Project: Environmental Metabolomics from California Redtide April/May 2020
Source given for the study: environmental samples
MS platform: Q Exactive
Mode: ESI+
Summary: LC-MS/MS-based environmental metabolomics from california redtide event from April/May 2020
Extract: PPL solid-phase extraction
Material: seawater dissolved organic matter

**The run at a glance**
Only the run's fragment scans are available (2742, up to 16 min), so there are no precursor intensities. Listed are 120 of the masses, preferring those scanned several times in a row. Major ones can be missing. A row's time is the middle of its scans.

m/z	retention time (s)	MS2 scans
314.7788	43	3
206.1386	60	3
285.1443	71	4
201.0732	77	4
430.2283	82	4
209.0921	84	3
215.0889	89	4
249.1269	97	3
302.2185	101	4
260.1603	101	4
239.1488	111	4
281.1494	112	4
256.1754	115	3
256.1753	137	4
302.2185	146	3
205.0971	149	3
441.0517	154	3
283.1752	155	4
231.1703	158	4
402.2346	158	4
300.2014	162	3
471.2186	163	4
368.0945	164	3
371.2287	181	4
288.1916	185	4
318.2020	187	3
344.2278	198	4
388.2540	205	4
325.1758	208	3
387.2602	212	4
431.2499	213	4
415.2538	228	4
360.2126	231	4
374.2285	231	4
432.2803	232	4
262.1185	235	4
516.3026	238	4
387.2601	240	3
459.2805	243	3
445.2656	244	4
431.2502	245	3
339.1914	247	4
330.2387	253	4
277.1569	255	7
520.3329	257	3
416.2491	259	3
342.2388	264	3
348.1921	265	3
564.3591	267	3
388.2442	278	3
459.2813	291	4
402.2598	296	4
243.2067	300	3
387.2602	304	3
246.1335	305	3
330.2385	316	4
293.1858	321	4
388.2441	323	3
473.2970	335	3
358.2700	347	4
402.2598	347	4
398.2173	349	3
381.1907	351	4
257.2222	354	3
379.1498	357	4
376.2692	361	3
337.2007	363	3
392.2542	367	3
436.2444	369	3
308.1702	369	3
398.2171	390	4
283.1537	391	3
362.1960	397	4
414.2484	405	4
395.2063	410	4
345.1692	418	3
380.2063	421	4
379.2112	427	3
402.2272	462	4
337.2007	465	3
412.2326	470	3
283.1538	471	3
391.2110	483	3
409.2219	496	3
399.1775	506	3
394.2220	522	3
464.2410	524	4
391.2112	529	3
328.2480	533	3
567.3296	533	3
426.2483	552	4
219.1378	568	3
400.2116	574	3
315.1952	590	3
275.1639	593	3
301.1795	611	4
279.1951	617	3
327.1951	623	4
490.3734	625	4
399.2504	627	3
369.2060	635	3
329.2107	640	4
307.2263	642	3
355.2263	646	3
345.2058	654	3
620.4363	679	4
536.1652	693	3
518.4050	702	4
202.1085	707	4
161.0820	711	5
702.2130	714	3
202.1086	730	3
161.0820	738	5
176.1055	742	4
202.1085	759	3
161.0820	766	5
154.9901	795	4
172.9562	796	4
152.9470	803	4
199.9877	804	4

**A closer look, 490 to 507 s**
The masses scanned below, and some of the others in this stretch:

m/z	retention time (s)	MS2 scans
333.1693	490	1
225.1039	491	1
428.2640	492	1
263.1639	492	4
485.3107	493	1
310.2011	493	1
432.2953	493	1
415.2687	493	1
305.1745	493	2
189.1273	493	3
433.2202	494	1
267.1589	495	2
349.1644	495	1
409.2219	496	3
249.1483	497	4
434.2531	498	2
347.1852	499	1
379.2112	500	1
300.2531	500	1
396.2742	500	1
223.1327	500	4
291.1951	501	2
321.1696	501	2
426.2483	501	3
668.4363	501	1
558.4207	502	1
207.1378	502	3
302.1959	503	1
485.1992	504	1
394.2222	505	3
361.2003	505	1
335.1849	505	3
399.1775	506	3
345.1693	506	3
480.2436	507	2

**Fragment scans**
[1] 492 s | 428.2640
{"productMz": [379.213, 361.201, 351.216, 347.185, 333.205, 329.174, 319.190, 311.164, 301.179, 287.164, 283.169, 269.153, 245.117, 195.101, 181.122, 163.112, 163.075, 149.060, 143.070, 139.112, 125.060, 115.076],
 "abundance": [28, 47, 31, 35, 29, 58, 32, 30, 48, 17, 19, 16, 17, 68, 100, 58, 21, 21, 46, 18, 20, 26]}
C22H38NO7+; most likely C22H34O7 as [M+NH4]+. No structure assigned. Estimated probability 0.97.
Assigned peaks:
m/z 115.076 C6H11O2+
m/z 125.060 C7H9O2+
m/z 139.112 C9H15O+
m/z 143.070 C7H11O3+
m/z 149.060 C9H9O2+
m/z 163.075 C10H11O2+
m/z 163.112 C11H15O+
m/z 181.122 C11H17O2+
m/z 195.101 C11H15O3+
m/z 283.169 C19H23O2+
m/z 301.179 C19H25O3+
m/z 311.164 C20H23O3+
m/z 319.190 C19H27O4+
m/z 329.174 C20H25O4+
m/z 333.205 C20H29O4+
m/z 347.185 C20H27O5+
m/z 351.216 C20H31O5+ (loss of C2H7NO2)
m/z 361.201 C21H29O5+
m/z 379.213 C21H31O6+

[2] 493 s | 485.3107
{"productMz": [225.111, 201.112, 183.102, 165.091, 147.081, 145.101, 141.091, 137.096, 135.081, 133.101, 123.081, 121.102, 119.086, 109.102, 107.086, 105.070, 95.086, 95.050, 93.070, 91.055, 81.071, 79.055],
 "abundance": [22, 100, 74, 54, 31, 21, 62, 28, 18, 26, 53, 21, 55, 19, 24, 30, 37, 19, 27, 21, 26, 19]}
The ion is C26H45O8+. Estimated probability 0.95.
Assigned peaks:
m/z 79.055 C6H7+
m/z 81.071 C6H9+
m/z 91.055 C7H7+
m/z 93.070 C7H9+
m/z 95.050 C6H7O+
m/z 95.086 C7H11+
m/z 105.070 C8H9+
m/z 107.086 C8H11+
m/z 109.102 C8H13+
m/z 119.086 C9H11+
m/z 137.096 C9H13O+
m/z 141.091 C8H13O2+
m/z 147.081 C10H11O+
m/z 165.091 C10H13O2+
m/z 183.102 C10H15O3+
m/z 201.112 C10H17O4+

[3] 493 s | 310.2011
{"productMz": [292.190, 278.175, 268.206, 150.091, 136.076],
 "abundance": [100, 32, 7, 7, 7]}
The ion is C17H28NO4+. Estimated probability 1.00.
Assigned peaks:
m/z 136.076 C8H10NO+
m/z 150.091 C9H12NO+
m/z 278.175 C16H24NO3+ (loss of CH4O)
m/z 292.190 C17H26NO3+ (loss of H2O)

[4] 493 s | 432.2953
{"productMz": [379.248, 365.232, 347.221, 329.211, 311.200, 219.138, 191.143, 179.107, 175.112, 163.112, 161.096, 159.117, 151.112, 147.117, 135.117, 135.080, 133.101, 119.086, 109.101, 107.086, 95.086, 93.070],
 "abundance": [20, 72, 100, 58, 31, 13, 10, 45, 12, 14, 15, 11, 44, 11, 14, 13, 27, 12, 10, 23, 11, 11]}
The ion is C22H42NO7+. Estimated probability 0.97.
Assigned peaks:
m/z 93.070 C7H9+
m/z 95.086 C7H11+
m/z 107.086 C8H11+
m/z 109.101 C8H13+
m/z 119.086 C9H11+
m/z 135.117 C10H15+
m/z 147.117 C11H15+
m/z 151.112 C10H15O+
m/z 159.117 C12H15+
m/z 161.096 C11H13O+
m/z 163.112 C11H15O+
m/z 175.112 C12H15O+
m/z 179.107 C11H15O2+
m/z 191.143 C13H19O+
m/z 219.138 C14H19O2+
m/z 329.211 C21H29O3+
m/z 347.221 C21H31O4+
m/z 365.232 C21H33O5+
m/z 379.248 C22H35O5+ (loss of 2 H2O + NH3)

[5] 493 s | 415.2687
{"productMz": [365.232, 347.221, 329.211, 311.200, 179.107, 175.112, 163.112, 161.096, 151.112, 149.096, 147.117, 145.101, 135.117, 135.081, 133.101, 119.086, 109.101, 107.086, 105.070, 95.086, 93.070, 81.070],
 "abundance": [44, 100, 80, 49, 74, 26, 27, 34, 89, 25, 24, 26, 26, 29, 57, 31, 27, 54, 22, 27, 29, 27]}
C22H39O7+; most likely C22H38O7 as [M+H]+. No structure assigned. Estimated probability 0.94.
Assigned peaks:
m/z 81.070 C6H9+
m/z 93.070 C7H9+
m/z 95.086 C7H11+
m/z 105.070 C8H9+
m/z 107.086 C8H11+
m/z 109.101 C8H13+
m/z 119.086 C9H11+
m/z 135.117 C10H15+
m/z 147.117 C11H15+
m/z 151.112 C10H15O+
m/z 161.096 C11H13O+
m/z 163.112 C11H15O+
m/z 175.112 C12H15O+
m/z 179.107 C11H15O2+
m/z 311.200 C21H27O2+
m/z 329.211 C21H29O3+
m/z 347.221 C21H31O4+
m/z 365.232 C21H33O5+

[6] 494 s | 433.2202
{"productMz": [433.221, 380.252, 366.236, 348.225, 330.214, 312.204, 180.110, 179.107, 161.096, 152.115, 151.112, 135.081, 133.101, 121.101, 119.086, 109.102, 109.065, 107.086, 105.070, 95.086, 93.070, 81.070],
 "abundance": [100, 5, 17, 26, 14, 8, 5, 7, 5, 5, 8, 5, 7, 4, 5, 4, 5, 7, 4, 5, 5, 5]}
Comes out with scan 1, and the two masses fit one molecule, C22H34O7, as [M+NH4]+ there and [M+Na]+ here. That would make the ion C22H34NaO7+.
Assigned peaks:
m/z 81.070 C6H9+
m/z 93.070 C7H9+
m/z 95.086 C7H11+
m/z 105.070 C8H9+
m/z 107.086 C8H11+
m/z 109.065 C7H9O+
m/z 109.102 C8H13+
m/z 119.086 C9H11+
m/z 151.112 C10H15O+
m/z 161.096 C11H13O+
m/z 179.107 C11H15O2+
m/z 433.221 C22H34NaO7+ precursor

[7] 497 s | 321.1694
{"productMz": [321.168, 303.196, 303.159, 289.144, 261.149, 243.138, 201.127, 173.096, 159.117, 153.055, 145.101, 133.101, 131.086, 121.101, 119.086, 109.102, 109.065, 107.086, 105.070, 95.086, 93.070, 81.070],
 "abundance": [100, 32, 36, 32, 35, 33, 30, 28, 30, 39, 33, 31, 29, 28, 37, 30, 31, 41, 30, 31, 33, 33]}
The ion is C18H25O5+. Estimated probability 0.99.
Assigned peaks:
m/z 81.070 C6H9+
m/z 93.070 C7H9+
m/z 95.086 C7H11+
m/z 105.070 C8H9+
m/z 107.086 C8H11+
m/z 109.065 C7H9O+
m/z 109.102 C8H13+
m/z 119.086 C9H11+
m/z 153.055 C8H9O3+
m/z 159.117 C12H15+
m/z 173.096 C12H13O+
m/z 201.127 C14H17O+
m/z 243.138 C16H19O2+ (loss of C2H6O3)
m/z 261.149 C16H21O3+ (loss of C2H4O2)
m/z 289.144 C17H21O4+ (loss of CH4O)
m/z 303.159 C18H23O4+ (loss of H2O)
m/z 321.168 C18H25O5+ precursor

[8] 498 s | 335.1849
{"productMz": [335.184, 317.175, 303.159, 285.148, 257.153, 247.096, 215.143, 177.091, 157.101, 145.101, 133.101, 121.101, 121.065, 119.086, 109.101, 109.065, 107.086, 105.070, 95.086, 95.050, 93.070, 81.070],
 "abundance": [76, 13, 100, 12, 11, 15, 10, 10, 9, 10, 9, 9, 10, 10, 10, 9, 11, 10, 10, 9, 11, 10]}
The ion is C19H27O5+. Estimated probability 1.00.
Assigned peaks:
m/z 81.070 C6H9+
m/z 93.070 C7H9+
m/z 95.050 C6H7O+
m/z 95.086 C7H11+
m/z 105.070 C8H9+
m/z 107.086 C8H11+
m/z 109.065 C7H9O+
m/z 109.101 C8H13+
m/z 119.086 C9H11+
m/z 121.065 C8H9O+
m/z 157.101 C12H13+
m/z 177.091 C11H13O2+
m/z 215.143 C15H19O+
m/z 247.096 C14H15O4+ (loss of C5H12O)
m/z 257.153 C17H21O2+ (loss of C2H6O3)
m/z 285.148 C18H21O3+
m/z 303.159 C18H23O4+ (loss of CH4O)
m/z 317.175 C19H25O4+ (loss of H2O)
m/z 335.184 C19H27O5+ precursor

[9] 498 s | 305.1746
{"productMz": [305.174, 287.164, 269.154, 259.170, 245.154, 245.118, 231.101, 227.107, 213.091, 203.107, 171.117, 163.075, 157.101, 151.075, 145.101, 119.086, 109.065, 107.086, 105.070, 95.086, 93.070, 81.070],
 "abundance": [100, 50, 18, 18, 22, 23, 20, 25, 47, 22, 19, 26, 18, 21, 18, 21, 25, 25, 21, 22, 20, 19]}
The ion is C18H25O4+. Estimated probability 1.00.
Assigned peaks:
m/z 81.070 C6H9+
m/z 93.070 C7H9+
m/z 95.086 C7H11+
m/z 105.070 C8H9+
m/z 107.086 C8H11+
m/z 109.065 C7H9O+
m/z 119.086 C9H11+
m/z 151.075 C9H11O2+
m/z 157.101 C12H13+
m/z 163.075 C10H11O2+
m/z 171.117 C13H15+
m/z 203.107 C13H15O2+
m/z 227.107 C15H15O2+
m/z 231.101 C14H15O3+ (loss of C4H10O)
m/z 245.118 C15H17O3+ (loss of C3H8O)
m/z 245.154 C16H21O2+ (loss of C2H4O2)
m/z 259.170 C17H23O2+ (loss of CH2O2)
m/z 269.154 C18H21O2+ (loss of 2 H2O)
m/z 287.164 C18H23O3+ (loss of H2O)
m/z 305.174 C18H25O4+ precursor

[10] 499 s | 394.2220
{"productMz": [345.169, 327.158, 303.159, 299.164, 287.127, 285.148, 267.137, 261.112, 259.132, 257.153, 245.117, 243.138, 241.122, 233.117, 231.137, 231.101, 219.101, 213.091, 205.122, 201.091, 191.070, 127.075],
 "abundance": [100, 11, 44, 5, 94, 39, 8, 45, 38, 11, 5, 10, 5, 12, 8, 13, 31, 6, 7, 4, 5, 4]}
C21H32NO6+; most likely C21H28O6 as [M+NH4]+. No structure assigned. Estimated probability 0.98.
Assigned peaks:
m/z 127.075 C7H11O2+
m/z 191.070 C11H11O3+
m/z 201.091 C13H13O2+
m/z 205.122 C13H17O2+
m/z 213.091 C14H13O2+
m/z 219.101 C13H15O3+
m/z 231.101 C14H15O3+
m/z 233.117 C14H17O3+
m/z 243.138 C16H19O2+
m/z 245.117 C15H17O3+
m/z 257.153 C17H21O2+
m/z 259.132 C16H19O3+
m/z 261.112 C15H17O4+
m/z 267.137 C18H19O2+
m/z 285.148 C18H21O3+
m/z 299.164 C19H23O3+
m/z 303.159 C18H23O4+ (loss of C3H9NO2)
m/z 327.158 C20H23O4+
m/z 345.169 C20H25O5+

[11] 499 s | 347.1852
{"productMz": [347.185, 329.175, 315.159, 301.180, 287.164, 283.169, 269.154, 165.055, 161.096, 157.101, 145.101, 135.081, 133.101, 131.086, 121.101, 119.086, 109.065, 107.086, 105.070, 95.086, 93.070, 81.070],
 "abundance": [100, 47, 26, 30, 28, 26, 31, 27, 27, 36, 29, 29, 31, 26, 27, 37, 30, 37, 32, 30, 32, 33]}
The ion is C20H27O5+. Estimated probability 0.99.
Assigned peaks:
m/z 81.070 C6H9+
m/z 93.070 C7H9+
m/z 95.086 C7H11+
m/z 105.070 C8H9+
m/z 107.086 C8H11+
m/z 109.065 C7H9O+
m/z 119.086 C9H11+
m/z 157.101 C12H13+
m/z 161.096 C11H13O+
m/z 165.055 C9H9O3+
m/z 269.154 C18H21O2+ (loss of C2H6O3)
m/z 283.169 C19H23O2+ (loss of CH2O2 + H2O)
m/z 287.164 C18H23O3+ (loss of C2H4O2)
m/z 301.180 C19H25O3+ (loss of CH2O2)
m/z 315.159 C19H23O4+ (loss of CH4O)
m/z 329.175 C20H25O4+ (loss of H2O)
m/z 347.185 C20H27O5+ precursor

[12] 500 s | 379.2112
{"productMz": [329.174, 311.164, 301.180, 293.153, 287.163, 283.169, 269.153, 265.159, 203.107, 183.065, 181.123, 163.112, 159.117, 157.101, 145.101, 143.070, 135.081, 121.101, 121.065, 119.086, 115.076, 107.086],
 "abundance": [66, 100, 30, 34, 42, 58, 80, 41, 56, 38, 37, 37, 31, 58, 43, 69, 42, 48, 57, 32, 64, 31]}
The ion is C21H31O6+. Estimated probability 1.00.
Assigned peaks:
m/z 107.086 C8H11+
m/z 115.076 C6H11O2+
m/z 119.086 C9H11+
m/z 121.065 C8H9O+
m/z 143.070 C7H11O3+
m/z 157.101 C12H13+
m/z 159.117 C12H15+
m/z 163.112 C11H15O+
m/z 181.123 C11H17O2+
m/z 183.065 C9H11O4+
m/z 203.107 C13H15O2+
m/z 265.159 C19H21O+
m/z 269.153 C18H21O2+
m/z 283.169 C19H23O2+
m/z 293.153 C20H21O2+
m/z 301.180 C19H25O3+ (loss of C2H6O3)
m/z 311.164 C20H23O3+
m/z 329.174 C20H25O4+

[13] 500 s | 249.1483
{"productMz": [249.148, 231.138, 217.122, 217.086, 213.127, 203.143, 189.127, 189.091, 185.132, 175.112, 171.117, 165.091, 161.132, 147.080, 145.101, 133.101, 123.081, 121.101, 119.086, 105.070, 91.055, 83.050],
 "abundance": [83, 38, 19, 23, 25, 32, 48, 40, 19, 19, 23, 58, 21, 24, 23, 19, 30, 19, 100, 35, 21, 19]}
The ion is C15H21O3+. Estimated probability 1.00.
Assigned peaks:
m/z 83.050 C5H7O+
m/z 91.055 C7H7+
m/z 105.070 C8H9+
m/z 119.086 C9H11+
m/z 147.080 C10H11O+
m/z 161.132 C12H17+ (loss of C3H4O3)
m/z 165.091 C10H13O2+ (loss of C5H8O)
m/z 171.117 C13H15+ (loss of C2H6O3)
m/z 175.112 C12H15O+ (loss of C3H6O2)
m/z 185.132 C14H17+ (loss of CH2O2 + H2O)
m/z 189.091 C12H13O2+ (loss of C3H8O)
m/z 189.127 C13H17O+ (loss of C2H4O2)
m/z 203.143 C14H19O+ (loss of CH2O2)
m/z 213.127 C15H17O+ (loss of 2 H2O)
m/z 217.122 C14H17O2+ (loss of CH4O)
m/z 231.138 C15H19O2+ (loss of H2O)
m/z 249.148 C15H21O3+ precursor

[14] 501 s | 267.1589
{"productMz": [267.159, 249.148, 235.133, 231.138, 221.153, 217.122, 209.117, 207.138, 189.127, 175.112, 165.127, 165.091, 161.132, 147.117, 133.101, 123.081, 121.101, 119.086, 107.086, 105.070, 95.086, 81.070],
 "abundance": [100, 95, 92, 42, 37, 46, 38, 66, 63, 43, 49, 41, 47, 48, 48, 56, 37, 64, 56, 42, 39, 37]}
The ion is C15H23O4+. Estimated probability 1.00.
Assigned peaks:
m/z 81.070 C6H9+
m/z 95.086 C7H11+
m/z 105.070 C8H9+
m/z 107.086 C8H11+
m/z 119.086 C9H11+
m/z 147.117 C11H15+
m/z 161.132 C12H17+
m/z 165.091 C10H13O2+
m/z 165.127 C11H17O+
m/z 175.112 C12H15O+ (loss of C3H8O3)
m/z 189.127 C13H17O+ (loss of C2H6O3)
m/z 207.138 C13H19O2+ (loss of C2H4O2)
m/z 209.117 C12H17O3+ (loss of C3H6O)
m/z 217.122 C14H17O2+
m/z 221.153 C14H21O2+ (loss of CH2O2)
m/z 231.138 C15H19O2+ (loss of 2 H2O)
m/z 235.133 C14H19O3+ (loss of CH4O)
m/z 249.148 C15H21O3+ (loss of H2O)
m/z 267.159 C15H23O4+ precursor

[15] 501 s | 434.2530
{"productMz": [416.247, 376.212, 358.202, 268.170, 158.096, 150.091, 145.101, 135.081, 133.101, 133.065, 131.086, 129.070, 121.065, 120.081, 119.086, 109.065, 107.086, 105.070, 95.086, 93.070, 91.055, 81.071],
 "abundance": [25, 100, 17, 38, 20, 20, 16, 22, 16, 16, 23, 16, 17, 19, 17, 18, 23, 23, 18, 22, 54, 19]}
Candidate ion formulas, none certain: C24H36NO6+ 0.75. If C24H36NO6+: assigned ions: 376.212 C21H30NO5+, 358.202 C21H28NO4+, 268.170 C18H22NO+, 158.096 C11H12N+, 150.091 C9H12NO+, 133.065 C9H9O+, 129.070 C10H9+, 121.065 C8H9O+, 119.086 C9H11+, 109.065 C7H9O+, 107.086 C8H11+, 105.070 C8H9+, 95.086 C7H11+, 93.070 C7H9+, 91.055 C7H7+, 81.071 C6H9+. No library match. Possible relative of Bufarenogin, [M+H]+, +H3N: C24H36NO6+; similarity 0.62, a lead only.

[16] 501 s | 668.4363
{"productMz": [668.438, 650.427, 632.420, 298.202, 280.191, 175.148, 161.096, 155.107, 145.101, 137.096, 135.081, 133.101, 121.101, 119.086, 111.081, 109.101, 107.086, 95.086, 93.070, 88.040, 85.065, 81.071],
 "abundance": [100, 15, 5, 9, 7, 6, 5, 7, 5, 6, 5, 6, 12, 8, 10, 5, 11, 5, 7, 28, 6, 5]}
The ion is C36H62NO10+. Estimated probability 0.99.
Assigned peaks:
m/z 81.071 C6H9+
m/z 85.065 C5H9O+
m/z 88.040 C3H6NO2+
m/z 93.070 C7H9+
m/z 95.086 C7H11+
m/z 107.086 C8H11+
m/z 109.101 C8H13+
m/z 111.081 C7H11O+
m/z 119.086 C9H11+
m/z 137.096 C9H13O+
m/z 155.107 C9H15O2+
m/z 161.096 C11H13O+
m/z 175.148 C13H19+
m/z 280.191 C16H26NO3+
m/z 298.202 C16H28NO4+
m/z 650.427 C36H60NO9+ (loss of H2O)
m/z 668.438 C36H62NO10+ precursor

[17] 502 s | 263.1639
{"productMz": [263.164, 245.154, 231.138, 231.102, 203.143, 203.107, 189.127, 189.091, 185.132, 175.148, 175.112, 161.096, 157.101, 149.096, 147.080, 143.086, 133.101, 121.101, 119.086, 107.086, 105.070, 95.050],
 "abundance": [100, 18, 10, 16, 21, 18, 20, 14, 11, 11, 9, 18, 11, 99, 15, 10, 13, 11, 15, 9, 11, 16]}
C16H23O3+; most likely C16H22O3 as [M+H]+. No structure assigned. Estimated probability 0.72.
Assigned peaks:
m/z 95.050 C6H7O+
m/z 105.070 C8H9+
m/z 107.086 C8H11+
m/z 119.086 C9H11+
m/z 143.086 C11H11+
m/z 147.080 C10H11O+
m/z 157.101 C12H13+
m/z 161.096 C11H13O+
m/z 175.112 C12H15O+ (loss of C4H8O2)
m/z 175.148 C13H19+ (loss of C3H4O3)
m/z 185.132 C14H17+ (loss of C2H6O3)
m/z 189.091 C12H13O2+ (loss of C4H10O)
m/z 189.127 C13H17O+ (loss of C3H6O2)
m/z 203.107 C13H15O2+ (loss of C3H8O)
m/z 203.143 C14H19O+ (loss of C2H4O2)
m/z 231.138 C15H19O2+ (loss of CH4O)
m/z 245.154 C16H21O2+ (loss of H2O)
m/z 263.164 C16H23O3+ precursor

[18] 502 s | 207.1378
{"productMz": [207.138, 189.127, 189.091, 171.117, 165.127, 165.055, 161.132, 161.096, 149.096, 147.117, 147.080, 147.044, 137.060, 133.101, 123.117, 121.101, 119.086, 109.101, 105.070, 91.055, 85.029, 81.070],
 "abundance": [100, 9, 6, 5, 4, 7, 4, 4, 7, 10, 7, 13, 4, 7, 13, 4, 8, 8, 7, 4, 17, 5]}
The ion is C13H19O2+. Estimated probability 1.00.
Assigned peaks:
m/z 81.070 C6H9+
m/z 85.029 C4H5O2+
m/z 91.055 C7H7+
m/z 105.070 C8H9+
m/z 109.101 C8H13+ (loss of C5H6O2)
m/z 119.086 C9H11+ (loss of C4H8O2)
m/z 123.117 C9H15+ (loss of C4H4O2)
m/z 137.060 C8H9O2+ (loss of C5H10)
m/z 147.080 C10H11O+ (loss of C3H8O)
m/z 147.117 C11H15+ (loss of C2H4O2)
m/z 161.096 C11H13O+ (loss of C2H6O)
m/z 161.132 C12H17+ (loss of CH2O2)
m/z 165.127 C11H17O+ (loss of C2H2O)
m/z 171.117 C13H15+ (loss of 2 H2O)
m/z 189.127 C13H17O+ (loss of H2O)
m/z 207.138 C13H19O2+ precursor

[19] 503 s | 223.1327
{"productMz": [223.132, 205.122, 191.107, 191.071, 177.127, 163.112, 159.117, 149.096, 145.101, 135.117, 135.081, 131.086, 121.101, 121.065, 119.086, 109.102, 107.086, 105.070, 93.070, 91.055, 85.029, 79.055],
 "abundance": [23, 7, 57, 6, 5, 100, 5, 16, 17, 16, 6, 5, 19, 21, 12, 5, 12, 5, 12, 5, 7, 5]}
The ion is C13H19O3+. Estimated probability 1.00.
Assigned peaks:
m/z 79.055 C6H7+
m/z 85.029 C4H5O2+
m/z 91.055 C7H7+
m/z 93.070 C7H9+
m/z 105.070 C8H9+
m/z 107.086 C8H11+
m/z 109.102 C8H13+
m/z 119.086 C9H11+
m/z 121.065 C8H9O+
m/z 135.117 C10H15+ (loss of C3H4O3)
m/z 159.117 C12H15+ (loss of CH2O2 + H2O)
m/z 163.112 C11H15O+ (loss of C2H4O2)
m/z 177.127 C12H17O+ (loss of CH2O2)
m/z 191.107 C12H15O2+ (loss of CH4O)
m/z 205.122 C13H17O2+ (loss of H2O)
m/z 223.132 C13H19O3+ precursor

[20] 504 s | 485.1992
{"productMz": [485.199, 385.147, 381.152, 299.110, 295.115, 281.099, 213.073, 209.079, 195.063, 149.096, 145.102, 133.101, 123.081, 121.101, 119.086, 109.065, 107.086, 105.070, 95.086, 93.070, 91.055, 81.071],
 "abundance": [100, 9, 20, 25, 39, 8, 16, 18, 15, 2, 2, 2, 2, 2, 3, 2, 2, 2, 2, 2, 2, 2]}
C21H34NaO11+; most likely C21H34O11 as [M+Na]+. No structure assigned. Estimated probability 0.97.
Assigned peaks:
m/z 81.071 C6H9+
m/z 91.055 C7H7+
m/z 93.070 C7H9+
m/z 95.086 C7H11+
m/z 105.070 C8H9+
m/z 107.086 C8H11+
m/z 109.065 C7H9O+
m/z 119.086 C9H11+
m/z 195.063 C8H12NaO4+
m/z 209.079 C9H14NaO4+
m/z 213.073 C8H14NaO5+
m/z 281.099 C12H18NaO6+
m/z 295.115 C13H20NaO6+
m/z 299.110 C12H20NaO7+
m/z 381.152 C17H26NaO8+
m/z 385.147 C16H26NaO9+
m/z 485.199 C21H34NaO11+ precursor
Possible structures for C21H34O11 [M+Na]+ (probability):
COC(=O)CC(C)OC(=O)CC(C)OC(=O)CC(C)OC(=O)CC(C)OC(=O)CC(C)O (in silico), p=0.23
none of these, p=0.77

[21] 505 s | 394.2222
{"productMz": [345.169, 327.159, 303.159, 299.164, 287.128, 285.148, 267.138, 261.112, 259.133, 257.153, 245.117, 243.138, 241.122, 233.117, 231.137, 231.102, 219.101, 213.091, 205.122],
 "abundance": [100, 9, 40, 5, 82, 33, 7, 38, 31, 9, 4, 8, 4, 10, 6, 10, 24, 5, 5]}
C21H32NO6+; most likely C21H28O6 as [M+NH4]+. No structure assigned. Estimated probability 0.98.
Assigned peaks:
m/z 205.122 C13H17O2+
m/z 213.091 C14H13O2+
m/z 219.101 C13H15O3+
m/z 231.102 C14H15O3+
m/z 233.117 C14H17O3+
m/z 243.138 C16H19O2+
m/z 245.117 C15H17O3+
m/z 257.153 C17H21O2+
m/z 259.133 C16H19O3+
m/z 261.112 C15H17O4+
m/z 267.138 C18H19O2+
m/z 285.148 C18H21O3+
m/z 299.164 C19H23O3+
m/z 303.159 C18H23O4+ (loss of C3H9NO2)
m/z 327.159 C20H23O4+
m/z 345.169 C20H25O5+

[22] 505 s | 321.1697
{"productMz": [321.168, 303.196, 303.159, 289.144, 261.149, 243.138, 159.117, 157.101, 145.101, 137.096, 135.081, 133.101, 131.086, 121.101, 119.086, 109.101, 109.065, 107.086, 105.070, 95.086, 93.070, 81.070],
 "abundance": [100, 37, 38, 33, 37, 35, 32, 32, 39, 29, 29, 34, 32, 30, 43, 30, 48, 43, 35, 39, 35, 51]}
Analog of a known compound (CC(=O)OCC(=CC(=O)O)CCC1=C(C)CC(=O)C2C(C)(C)CCCC12C); mass difference -56.0626, -C4H8. So [M+H]+ of C18H24O5. The scaffold is a hypothesis.
Assigned peaks:
m/z 81.070 C6H9+
m/z 93.070 C7H9+
m/z 95.086 C7H11+
m/z 105.070 C8H9+
m/z 107.086 C8H11+
m/z 109.065 C7H9O+
m/z 109.101 C8H13+
m/z 119.086 C9H11+
m/z 137.096 C9H13O+
m/z 157.101 C12H13+
m/z 159.117 C12H15+
m/z 243.138 C16H19O2+ (loss of C2H6O3)
m/z 261.149 C16H21O3+ (loss of C2H4O2)
m/z 321.168 C18H25O5+ precursor

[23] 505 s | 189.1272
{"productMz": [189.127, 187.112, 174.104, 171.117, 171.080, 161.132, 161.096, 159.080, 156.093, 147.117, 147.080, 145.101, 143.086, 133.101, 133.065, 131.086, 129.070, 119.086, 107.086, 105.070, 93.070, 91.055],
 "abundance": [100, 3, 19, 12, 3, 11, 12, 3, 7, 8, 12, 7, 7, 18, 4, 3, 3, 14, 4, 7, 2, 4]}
The ion is C13H17O+. Estimated probability 1.00.
Assigned peaks:
m/z 91.055 C7H7+ (loss of C6H10O)
m/z 93.070 C7H9+ (loss of C6H8O)
m/z 105.070 C8H9+ (loss of C5H8O)
m/z 107.086 C8H11+ (loss of C5H6O)
m/z 119.086 C9H11+ (loss of C4H6O)
m/z 129.070 C10H9+ (loss of C3H8O)
m/z 133.065 C9H9O+ (loss of C4H8)
m/z 143.086 C11H11+ (loss of C2H6O)
m/z 147.080 C10H11O+ (loss of C3H6)
m/z 147.117 C11H15+ (loss of C2H2O)
m/z 156.093 C12H12+•
m/z 159.080 C11H11O+ (loss of C2H6)
m/z 161.096 C11H13O+ (loss of C2H4)
m/z 161.132 C12H17+ (loss of CO)
m/z 171.117 C13H15+ (loss of H2O)
m/z 174.104 C12H14O+•
m/z 189.127 C13H17O+ precursor

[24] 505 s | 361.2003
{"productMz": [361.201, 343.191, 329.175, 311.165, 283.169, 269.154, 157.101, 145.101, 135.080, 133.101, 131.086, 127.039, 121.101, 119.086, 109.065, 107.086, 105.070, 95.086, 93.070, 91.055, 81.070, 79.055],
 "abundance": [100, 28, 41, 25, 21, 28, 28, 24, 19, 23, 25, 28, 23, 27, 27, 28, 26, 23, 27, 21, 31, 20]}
The ion is C21H29O5+. Estimated probability 1.00.
Assigned peaks:
m/z 79.055 C6H7+
m/z 81.070 C6H9+
m/z 91.055 C7H7+
m/z 93.070 C7H9+
m/z 95.086 C7H11+
m/z 105.070 C8H9+
m/z 107.086 C8H11+
m/z 109.065 C7H9O+
m/z 119.086 C9H11+
m/z 127.039 C6H7O3+
m/z 157.101 C12H13+
m/z 269.154 C18H21O2+ (loss of C3H8O3)
m/z 283.169 C19H23O2+ (loss of C2H6O3)
m/z 311.165 C20H23O3+
m/z 329.175 C20H25O4+ (loss of CH4O)
m/z 343.191 C21H27O4+ (loss of H2O)
m/z 361.201 C21H29O5+ precursor

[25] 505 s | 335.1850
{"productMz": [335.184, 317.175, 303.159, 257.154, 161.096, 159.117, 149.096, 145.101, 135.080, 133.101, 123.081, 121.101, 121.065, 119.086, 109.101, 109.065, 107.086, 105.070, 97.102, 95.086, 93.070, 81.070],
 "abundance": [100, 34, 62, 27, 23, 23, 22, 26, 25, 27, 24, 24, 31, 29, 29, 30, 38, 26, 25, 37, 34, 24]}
The ion is C19H27O5+. Estimated probability 1.00.
Assigned peaks:
m/z 81.070 C6H9+
m/z 93.070 C7H9+
m/z 95.086 C7H11+
m/z 97.102 C7H13+
m/z 105.070 C8H9+
m/z 107.086 C8H11+
m/z 109.065 C7H9O+
m/z 109.101 C8H13+
m/z 119.086 C9H11+
m/z 121.065 C8H9O+
m/z 159.117 C12H15+
m/z 161.096 C11H13O+
m/z 257.154 C17H21O2+ (loss of C2H6O3)
m/z 303.159 C18H23O4+ (loss of CH4O)
m/z 317.175 C19H25O4+ (loss of H2O)
m/z 335.184 C19H27O5+ precursor

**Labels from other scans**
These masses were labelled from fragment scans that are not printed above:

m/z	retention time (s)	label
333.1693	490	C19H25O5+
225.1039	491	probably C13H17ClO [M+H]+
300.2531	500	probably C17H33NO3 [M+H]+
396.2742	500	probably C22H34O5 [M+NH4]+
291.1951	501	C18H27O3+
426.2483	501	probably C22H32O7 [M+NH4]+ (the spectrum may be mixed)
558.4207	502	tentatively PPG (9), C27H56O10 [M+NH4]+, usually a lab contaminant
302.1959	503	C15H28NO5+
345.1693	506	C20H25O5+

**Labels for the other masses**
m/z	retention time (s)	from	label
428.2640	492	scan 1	probably C22H34O7 [M+NH4]+
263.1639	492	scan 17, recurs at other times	probably C16H22O3 [M+H]+ (perhaps background, or a peak's tail)
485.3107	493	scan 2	C26H45O8+
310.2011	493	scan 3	C17H28NO4+
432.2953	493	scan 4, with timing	probably [M+NH4]+ of the molecule that gives 415.2687 (C22H38O7)
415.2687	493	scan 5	probably C22H38O7 [M+H]+
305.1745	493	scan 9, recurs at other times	C18H25O4+ (perhaps background, or a peak's tail)
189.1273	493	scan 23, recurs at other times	C13H17O+ (perhaps background, or a peak's tail)
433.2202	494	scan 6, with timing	probably [M+Na]+ of the molecule that gives 428.2640 (C22H34O7)
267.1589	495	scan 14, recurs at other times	C15H23O4+ (perhaps background, or a peak's tail)
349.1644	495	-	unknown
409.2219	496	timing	probably [M+H]+ of the molecule that gives 426.2483 (C22H32O7)
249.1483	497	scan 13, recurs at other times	C15H21O3+ (perhaps background, or a peak's tail)
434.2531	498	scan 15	unknown
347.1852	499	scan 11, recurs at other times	C20H27O5+ (perhaps background, or a peak's tail)
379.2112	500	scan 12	C21H31O6+
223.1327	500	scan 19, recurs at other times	C13H19O3+ (perhaps background, or a peak's tail)
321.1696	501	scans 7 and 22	probably C18H24O5 [M+H]+
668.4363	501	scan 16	C36H62NO10+
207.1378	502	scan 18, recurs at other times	C13H19O2+ (perhaps background, or a peak's tail)
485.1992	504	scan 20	probably C21H34O11 [M+Na]+
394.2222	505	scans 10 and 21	probably C21H28O6 [M+NH4]+
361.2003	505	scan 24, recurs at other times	C21H29O5+ (perhaps background, or a peak's tail)
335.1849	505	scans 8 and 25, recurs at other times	C19H27O5+ (perhaps background, or a peak's tail)
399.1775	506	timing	probably [M+Na]+ of the molecule that gives 394.2222 (C21H28O6)
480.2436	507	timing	probably [M+NH4]+ of the molecule that gives 485.1992 (C21H34O11)

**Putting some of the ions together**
- At 492 s, 2 masses probably come from one molecule, C22H34O7: 428.2640 [M+NH4]+ and 433.2202 [M+Na]+.
- At 493 s, 2 masses probably come from one molecule, C22H38O7: 415.2687 [M+H]+ and 432.2953 [M+NH4]+.
- At 501 s, 2 masses probably come from one molecule, C22H32O7: 426.2483 [M+NH4]+ and 409.2219 [M+H]+.
- At 504 s, 2 masses probably come from one molecule, C21H34O11: 485.1992 [M+Na]+ and 480.2436 [M+NH4]+.
- At 505 s, 2 masses probably come from one molecule, C21H28O6: 394.2222 [M+NH4]+ and 399.1775 [M+Na]+.